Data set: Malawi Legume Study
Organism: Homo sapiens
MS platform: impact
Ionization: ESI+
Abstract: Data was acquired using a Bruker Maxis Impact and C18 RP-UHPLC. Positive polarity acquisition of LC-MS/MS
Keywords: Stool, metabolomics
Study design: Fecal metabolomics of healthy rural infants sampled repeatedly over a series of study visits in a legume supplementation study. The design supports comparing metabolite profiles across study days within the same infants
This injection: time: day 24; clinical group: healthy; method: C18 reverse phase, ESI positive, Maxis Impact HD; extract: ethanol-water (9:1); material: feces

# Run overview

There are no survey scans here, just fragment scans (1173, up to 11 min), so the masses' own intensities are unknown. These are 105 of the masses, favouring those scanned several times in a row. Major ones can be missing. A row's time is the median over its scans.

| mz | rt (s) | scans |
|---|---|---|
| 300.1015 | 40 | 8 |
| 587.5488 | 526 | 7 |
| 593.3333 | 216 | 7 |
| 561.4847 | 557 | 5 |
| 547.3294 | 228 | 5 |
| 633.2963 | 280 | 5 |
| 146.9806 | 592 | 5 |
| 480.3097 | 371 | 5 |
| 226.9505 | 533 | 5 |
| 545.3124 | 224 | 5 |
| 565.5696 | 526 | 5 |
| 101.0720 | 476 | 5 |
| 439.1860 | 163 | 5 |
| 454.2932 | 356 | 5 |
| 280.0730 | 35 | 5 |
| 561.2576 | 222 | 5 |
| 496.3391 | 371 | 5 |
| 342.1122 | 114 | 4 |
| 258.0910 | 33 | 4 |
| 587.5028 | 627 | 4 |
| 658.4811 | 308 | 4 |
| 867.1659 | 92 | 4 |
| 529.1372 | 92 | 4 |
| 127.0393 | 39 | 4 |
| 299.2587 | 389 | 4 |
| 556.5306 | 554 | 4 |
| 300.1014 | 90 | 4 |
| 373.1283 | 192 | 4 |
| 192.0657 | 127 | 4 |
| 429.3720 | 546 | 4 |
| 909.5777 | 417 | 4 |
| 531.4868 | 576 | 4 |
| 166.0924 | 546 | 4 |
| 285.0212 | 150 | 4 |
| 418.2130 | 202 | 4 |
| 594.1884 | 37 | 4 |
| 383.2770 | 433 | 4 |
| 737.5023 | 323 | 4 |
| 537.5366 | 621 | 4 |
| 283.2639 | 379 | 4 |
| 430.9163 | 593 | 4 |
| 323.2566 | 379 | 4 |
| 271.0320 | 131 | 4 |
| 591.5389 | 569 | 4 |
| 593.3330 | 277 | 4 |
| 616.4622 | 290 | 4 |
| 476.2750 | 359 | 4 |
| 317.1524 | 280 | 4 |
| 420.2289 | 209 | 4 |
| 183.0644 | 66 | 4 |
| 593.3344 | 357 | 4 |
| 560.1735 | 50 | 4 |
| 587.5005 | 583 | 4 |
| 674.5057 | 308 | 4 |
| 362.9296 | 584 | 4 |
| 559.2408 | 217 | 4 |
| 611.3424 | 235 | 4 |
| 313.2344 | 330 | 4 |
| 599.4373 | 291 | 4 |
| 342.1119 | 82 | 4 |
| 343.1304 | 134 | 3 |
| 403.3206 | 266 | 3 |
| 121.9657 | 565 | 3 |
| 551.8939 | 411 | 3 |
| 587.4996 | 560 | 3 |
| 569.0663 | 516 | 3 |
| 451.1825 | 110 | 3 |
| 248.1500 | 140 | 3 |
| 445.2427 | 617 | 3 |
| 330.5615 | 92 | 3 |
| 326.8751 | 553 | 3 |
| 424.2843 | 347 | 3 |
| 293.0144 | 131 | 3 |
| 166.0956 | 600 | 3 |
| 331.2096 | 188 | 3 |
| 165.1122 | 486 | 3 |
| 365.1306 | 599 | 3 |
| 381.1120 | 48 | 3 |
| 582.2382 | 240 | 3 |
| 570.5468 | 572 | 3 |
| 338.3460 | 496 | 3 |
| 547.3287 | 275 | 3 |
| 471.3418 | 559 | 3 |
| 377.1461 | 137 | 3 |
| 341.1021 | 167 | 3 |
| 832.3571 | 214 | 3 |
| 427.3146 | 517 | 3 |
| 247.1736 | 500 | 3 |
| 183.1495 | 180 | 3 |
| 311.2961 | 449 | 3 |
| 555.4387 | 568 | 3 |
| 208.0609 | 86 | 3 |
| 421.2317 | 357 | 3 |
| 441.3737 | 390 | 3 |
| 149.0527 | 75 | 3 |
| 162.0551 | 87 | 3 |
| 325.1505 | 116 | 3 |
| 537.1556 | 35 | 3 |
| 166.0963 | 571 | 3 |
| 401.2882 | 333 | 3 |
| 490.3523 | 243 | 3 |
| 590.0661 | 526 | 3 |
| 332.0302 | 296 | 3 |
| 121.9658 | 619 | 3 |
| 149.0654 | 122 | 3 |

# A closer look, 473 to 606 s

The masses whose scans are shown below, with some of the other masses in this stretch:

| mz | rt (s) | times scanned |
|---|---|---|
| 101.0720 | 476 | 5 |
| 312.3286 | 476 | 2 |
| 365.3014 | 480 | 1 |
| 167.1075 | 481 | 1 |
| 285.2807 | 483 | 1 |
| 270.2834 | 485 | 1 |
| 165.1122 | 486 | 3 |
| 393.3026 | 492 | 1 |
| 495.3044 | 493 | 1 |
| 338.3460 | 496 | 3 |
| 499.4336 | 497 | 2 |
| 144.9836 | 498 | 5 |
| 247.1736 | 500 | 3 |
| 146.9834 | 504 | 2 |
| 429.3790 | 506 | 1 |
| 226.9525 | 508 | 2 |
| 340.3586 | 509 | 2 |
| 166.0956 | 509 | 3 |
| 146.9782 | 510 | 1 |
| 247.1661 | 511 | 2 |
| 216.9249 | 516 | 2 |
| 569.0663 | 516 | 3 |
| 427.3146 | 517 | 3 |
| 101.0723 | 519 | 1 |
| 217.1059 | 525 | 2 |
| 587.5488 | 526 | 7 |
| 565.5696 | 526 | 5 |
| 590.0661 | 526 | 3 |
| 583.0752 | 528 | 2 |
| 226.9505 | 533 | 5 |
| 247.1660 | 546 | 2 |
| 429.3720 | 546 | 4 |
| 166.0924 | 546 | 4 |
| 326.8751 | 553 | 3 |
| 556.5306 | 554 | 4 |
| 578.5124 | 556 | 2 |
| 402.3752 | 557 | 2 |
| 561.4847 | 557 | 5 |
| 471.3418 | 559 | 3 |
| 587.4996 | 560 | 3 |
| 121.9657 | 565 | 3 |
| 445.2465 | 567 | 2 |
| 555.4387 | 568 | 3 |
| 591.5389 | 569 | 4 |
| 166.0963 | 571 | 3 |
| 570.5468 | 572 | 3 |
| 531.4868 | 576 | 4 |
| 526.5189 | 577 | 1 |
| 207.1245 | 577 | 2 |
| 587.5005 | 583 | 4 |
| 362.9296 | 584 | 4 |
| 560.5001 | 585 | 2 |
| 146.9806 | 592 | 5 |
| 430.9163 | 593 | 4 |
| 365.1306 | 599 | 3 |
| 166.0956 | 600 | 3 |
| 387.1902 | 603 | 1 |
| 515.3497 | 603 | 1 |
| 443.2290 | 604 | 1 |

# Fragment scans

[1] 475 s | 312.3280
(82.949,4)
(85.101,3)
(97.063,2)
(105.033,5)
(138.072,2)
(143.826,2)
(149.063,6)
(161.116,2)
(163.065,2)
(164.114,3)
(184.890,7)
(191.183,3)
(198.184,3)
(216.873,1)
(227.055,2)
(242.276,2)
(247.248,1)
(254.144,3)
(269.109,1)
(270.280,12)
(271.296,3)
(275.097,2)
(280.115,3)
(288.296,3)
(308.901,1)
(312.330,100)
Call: Losses from the precursor: C3H6 to 270.280. Small ions: 85.101 C6H13+. Formula: undetermined. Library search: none.

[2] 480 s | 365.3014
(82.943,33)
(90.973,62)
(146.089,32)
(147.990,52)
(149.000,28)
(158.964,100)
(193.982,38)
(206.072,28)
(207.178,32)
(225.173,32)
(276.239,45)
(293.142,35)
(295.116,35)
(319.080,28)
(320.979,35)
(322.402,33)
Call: Best ion formula, uncertain: C21H42NaO3+. This ion alone may not settle the call.

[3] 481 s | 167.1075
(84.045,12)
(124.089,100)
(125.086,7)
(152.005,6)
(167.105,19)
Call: Best ion formula, uncertain: C10H15O2+. (p = 0.81).
Possible structures for C10H14O2 [M+H]+ (probability):
  2-methoxy-4-propylphenol, CCCc1ccc(O)c(OC)c1, p=0.17
  1-(2-methoxy-1-methylcyclohexa-2,5-dien-1-yl)ethanone, COC1=CCC=CC1(C)C(C)=O, p=0.05
  4-Ethyl-1,2-dimethoxybenzene, CCc1ccc(OC)c(OC)c1, p=0.03
  something else, p=0.75

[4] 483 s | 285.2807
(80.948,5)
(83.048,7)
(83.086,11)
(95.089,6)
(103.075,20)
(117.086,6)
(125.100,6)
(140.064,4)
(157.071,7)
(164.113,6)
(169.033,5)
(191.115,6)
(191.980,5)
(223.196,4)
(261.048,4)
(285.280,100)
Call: Ion formula C18H37O2+; adduct and structure open. A better scan would help confirm this.

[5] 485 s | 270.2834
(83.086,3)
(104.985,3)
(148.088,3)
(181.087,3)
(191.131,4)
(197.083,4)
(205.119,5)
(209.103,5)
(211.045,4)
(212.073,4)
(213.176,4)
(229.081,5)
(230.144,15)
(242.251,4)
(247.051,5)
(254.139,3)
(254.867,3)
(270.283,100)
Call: Losses from the precursor: C2H4 to 242.251. Formula: undetermined. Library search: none.

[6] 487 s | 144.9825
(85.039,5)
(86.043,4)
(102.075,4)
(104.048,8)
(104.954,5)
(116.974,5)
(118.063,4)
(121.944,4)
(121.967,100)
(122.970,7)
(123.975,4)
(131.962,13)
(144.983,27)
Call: Likely inorganic or metal-containing ion. (p = 0.80)

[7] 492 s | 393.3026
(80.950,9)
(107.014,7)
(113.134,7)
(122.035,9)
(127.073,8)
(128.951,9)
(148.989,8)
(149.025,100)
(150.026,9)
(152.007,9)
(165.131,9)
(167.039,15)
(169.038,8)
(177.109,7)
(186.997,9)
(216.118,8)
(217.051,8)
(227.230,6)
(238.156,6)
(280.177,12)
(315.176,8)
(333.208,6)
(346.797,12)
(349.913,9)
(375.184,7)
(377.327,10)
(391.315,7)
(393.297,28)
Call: Best ion formula, uncertain: C24H41O4+. A better scan would help confirm this. Much of the strong signal is not assigned to this ion.

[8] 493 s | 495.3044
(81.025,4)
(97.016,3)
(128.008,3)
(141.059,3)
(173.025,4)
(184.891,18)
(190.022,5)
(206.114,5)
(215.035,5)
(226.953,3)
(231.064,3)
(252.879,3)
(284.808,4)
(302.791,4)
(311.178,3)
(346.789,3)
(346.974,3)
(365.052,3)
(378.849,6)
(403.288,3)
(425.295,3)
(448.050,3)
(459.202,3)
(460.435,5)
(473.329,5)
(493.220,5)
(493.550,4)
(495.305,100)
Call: Best ion formula, uncertain: C29H44NaO5+. This ion alone may not settle the call.

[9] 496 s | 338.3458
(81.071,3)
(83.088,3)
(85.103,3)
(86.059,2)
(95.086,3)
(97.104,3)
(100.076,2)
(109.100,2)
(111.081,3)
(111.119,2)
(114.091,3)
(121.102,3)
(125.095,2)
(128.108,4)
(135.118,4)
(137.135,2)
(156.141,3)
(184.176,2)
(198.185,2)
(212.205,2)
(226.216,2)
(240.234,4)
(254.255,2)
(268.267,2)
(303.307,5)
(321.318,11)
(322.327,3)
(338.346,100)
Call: Losses from the precursor: NH3 to 321.318, H2O + NH3 to 303.307. Small ions: 128.108 C7H14NO+, 121.102 C9H13+, 111.081 C7H11O+, 95.086 C7H11+, 86.059 C4H8NO+, 81.071 C6H9+. Formula: undetermined. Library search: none.

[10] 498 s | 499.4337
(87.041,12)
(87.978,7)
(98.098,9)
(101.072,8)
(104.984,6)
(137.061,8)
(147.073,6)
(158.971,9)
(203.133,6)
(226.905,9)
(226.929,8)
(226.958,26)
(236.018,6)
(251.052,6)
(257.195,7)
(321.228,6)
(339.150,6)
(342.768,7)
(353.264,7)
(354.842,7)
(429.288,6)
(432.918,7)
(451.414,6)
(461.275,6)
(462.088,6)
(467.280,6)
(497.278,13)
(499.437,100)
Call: Small ions: 101.072 C4H9N2O+. Formula: undetermined. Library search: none.

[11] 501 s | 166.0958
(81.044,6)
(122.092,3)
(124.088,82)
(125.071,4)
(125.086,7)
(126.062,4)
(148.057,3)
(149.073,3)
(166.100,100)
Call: Tentative formulas, best first: C6H13N3NaO+, score 0.13. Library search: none.

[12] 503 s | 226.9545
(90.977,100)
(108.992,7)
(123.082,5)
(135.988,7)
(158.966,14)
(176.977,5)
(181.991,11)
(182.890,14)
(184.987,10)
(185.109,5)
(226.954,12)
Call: Likely salt cluster ion. (p = 0.80)

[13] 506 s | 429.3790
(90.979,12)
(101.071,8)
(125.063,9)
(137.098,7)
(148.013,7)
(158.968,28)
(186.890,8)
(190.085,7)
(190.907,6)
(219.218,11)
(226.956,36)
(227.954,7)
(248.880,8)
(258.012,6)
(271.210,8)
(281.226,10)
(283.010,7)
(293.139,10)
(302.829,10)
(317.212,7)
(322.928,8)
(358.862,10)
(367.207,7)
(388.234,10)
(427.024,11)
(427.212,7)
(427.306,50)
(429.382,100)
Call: Small ions: 101.071 C4H9N2O+. Formula: undetermined. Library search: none.

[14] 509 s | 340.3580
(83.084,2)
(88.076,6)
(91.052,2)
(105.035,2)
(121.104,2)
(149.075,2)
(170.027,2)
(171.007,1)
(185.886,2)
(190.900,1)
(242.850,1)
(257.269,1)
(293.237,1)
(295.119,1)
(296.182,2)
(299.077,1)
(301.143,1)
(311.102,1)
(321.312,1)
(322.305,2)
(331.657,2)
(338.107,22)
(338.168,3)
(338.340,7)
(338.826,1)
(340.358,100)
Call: Best ion formula, uncertain: C22H46NO+. A better scan would help confirm this.

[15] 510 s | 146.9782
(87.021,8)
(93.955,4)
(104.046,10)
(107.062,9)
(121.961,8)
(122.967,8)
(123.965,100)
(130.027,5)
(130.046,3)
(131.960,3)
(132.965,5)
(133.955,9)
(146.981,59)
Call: Likely inorganic or metal-containing ion. (p = 0.80)

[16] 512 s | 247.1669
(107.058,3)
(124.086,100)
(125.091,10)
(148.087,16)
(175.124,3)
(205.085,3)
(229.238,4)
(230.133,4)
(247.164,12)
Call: Best ion formula, uncertain: C12H19N6+. A better scan would help confirm this. (p = 0.88).
Annotated peaks:
  124.086 C6H10N3+
  148.087 C8H10N3+ (C4H9N3 lost)

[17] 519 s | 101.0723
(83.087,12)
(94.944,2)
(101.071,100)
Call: Best ion formula, uncertain: C4H9N2O+.

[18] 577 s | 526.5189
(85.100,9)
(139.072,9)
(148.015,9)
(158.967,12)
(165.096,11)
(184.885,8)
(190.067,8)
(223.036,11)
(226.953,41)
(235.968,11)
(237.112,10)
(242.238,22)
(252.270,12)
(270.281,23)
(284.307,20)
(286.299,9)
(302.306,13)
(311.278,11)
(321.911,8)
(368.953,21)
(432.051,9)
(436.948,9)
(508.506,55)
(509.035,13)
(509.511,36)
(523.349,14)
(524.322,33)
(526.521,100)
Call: Best ion formula, uncertain: C33H68NO3+.

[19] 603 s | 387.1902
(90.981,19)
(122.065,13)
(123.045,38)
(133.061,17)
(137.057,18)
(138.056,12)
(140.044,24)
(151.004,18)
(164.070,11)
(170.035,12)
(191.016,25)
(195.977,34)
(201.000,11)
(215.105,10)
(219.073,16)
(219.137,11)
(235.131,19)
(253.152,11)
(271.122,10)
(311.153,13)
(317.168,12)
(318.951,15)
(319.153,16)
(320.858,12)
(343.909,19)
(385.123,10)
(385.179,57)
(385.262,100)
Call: Small ions: 140.044 C5H6N3O2+, 138.056 C7H8NO2+. Formula: undetermined. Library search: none.

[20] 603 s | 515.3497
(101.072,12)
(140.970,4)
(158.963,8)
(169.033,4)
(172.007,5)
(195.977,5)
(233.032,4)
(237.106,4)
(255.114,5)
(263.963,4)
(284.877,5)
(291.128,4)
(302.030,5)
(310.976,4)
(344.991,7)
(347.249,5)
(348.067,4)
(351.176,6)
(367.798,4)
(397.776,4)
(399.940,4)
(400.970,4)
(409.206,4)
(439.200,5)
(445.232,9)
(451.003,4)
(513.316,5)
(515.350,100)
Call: Small ions: 101.072 C4H9N2O+. Formula: undetermined. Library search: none.

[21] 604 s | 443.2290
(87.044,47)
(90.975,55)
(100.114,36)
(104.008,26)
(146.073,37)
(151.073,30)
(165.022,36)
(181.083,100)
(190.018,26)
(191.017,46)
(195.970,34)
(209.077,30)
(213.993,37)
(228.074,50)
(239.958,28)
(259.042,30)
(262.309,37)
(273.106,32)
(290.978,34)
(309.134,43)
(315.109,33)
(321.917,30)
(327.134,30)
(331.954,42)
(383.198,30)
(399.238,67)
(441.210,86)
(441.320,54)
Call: Losses from the precursor: CO2 to 399.238. Small ions: 87.044 C4H7O2+. Formula: undetermined. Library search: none.

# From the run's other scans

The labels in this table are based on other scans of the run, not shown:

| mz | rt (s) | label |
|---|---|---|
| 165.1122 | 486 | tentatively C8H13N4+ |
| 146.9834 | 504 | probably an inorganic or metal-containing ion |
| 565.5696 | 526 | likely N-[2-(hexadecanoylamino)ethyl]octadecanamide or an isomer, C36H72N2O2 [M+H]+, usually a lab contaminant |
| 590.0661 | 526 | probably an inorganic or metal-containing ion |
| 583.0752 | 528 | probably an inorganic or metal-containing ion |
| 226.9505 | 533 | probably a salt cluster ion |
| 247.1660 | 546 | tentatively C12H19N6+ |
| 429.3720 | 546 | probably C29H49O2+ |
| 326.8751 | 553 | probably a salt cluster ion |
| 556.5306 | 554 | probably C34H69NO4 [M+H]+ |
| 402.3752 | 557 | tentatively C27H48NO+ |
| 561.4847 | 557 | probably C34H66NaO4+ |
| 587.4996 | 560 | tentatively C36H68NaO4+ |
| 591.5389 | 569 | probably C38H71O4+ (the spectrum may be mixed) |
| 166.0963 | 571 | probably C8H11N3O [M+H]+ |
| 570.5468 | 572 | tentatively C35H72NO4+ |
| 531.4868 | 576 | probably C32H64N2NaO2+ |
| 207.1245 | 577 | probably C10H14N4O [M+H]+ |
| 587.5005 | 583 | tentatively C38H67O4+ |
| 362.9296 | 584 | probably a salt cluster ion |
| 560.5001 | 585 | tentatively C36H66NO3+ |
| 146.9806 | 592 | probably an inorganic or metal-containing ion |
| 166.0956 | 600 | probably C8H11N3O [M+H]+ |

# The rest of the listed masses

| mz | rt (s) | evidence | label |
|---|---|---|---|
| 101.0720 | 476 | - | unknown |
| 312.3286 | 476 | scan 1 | unknown |
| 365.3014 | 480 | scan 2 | tentatively C21H42NaO3+ |
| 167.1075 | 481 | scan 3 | tentatively C10H15O2+ |
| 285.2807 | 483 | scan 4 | probably C18H37O2+ |
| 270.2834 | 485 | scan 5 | unknown |
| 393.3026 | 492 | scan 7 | tentatively C24H41O4+ (the spectrum may be mixed) |
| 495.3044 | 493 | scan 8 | tentatively C29H44NaO5+ |
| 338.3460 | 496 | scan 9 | unknown |
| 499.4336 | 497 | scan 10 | unknown |
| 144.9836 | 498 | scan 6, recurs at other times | probably an inorganic or metal-containing ion (perhaps background, or a peak's tail) |
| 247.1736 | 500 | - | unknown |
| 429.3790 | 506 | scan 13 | unknown |
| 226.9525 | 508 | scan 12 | probably a salt cluster ion |
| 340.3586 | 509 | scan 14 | tentatively C22H46NO+ |
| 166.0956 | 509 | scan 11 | unknown |
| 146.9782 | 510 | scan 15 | probably an inorganic or metal-containing ion |
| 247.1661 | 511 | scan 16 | tentatively C12H19N6+ |
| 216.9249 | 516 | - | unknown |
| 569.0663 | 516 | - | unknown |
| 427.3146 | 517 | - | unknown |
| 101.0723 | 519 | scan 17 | tentatively C4H9N2O+ |
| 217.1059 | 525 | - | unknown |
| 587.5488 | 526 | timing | probably [M+Na]+ of the molecule that gives 565.5696 (likely N-[2-(hexadecanoylamino)ethyl]octadecanamide or an isomer), usually a lab contaminant |
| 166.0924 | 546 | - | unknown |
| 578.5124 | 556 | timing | probably [M+Na]+ of the molecule that gives 556.5306 (C34H69NO4) |
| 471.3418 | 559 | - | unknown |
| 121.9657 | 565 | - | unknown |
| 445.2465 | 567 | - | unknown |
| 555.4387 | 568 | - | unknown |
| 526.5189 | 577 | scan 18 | tentatively C33H68NO3+ |
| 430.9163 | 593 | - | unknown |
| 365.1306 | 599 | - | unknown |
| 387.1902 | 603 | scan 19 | unknown |
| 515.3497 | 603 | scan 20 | unknown |
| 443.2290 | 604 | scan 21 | unknown |

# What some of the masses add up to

- At 526 s, 2 masses probably come from one molecule, likely N-[2-(hexadecanoylamino)ethyl]octadecanamide or an isomer (C36H72N2O2), usually a lab contaminant: 565.5696 [M+H]+ and 587.5488 [M+Na]+.
- At 554 s, 2 masses probably come from one molecule, C34H69NO4: 556.5306 [M+H]+ and 578.5124 [M+Na]+.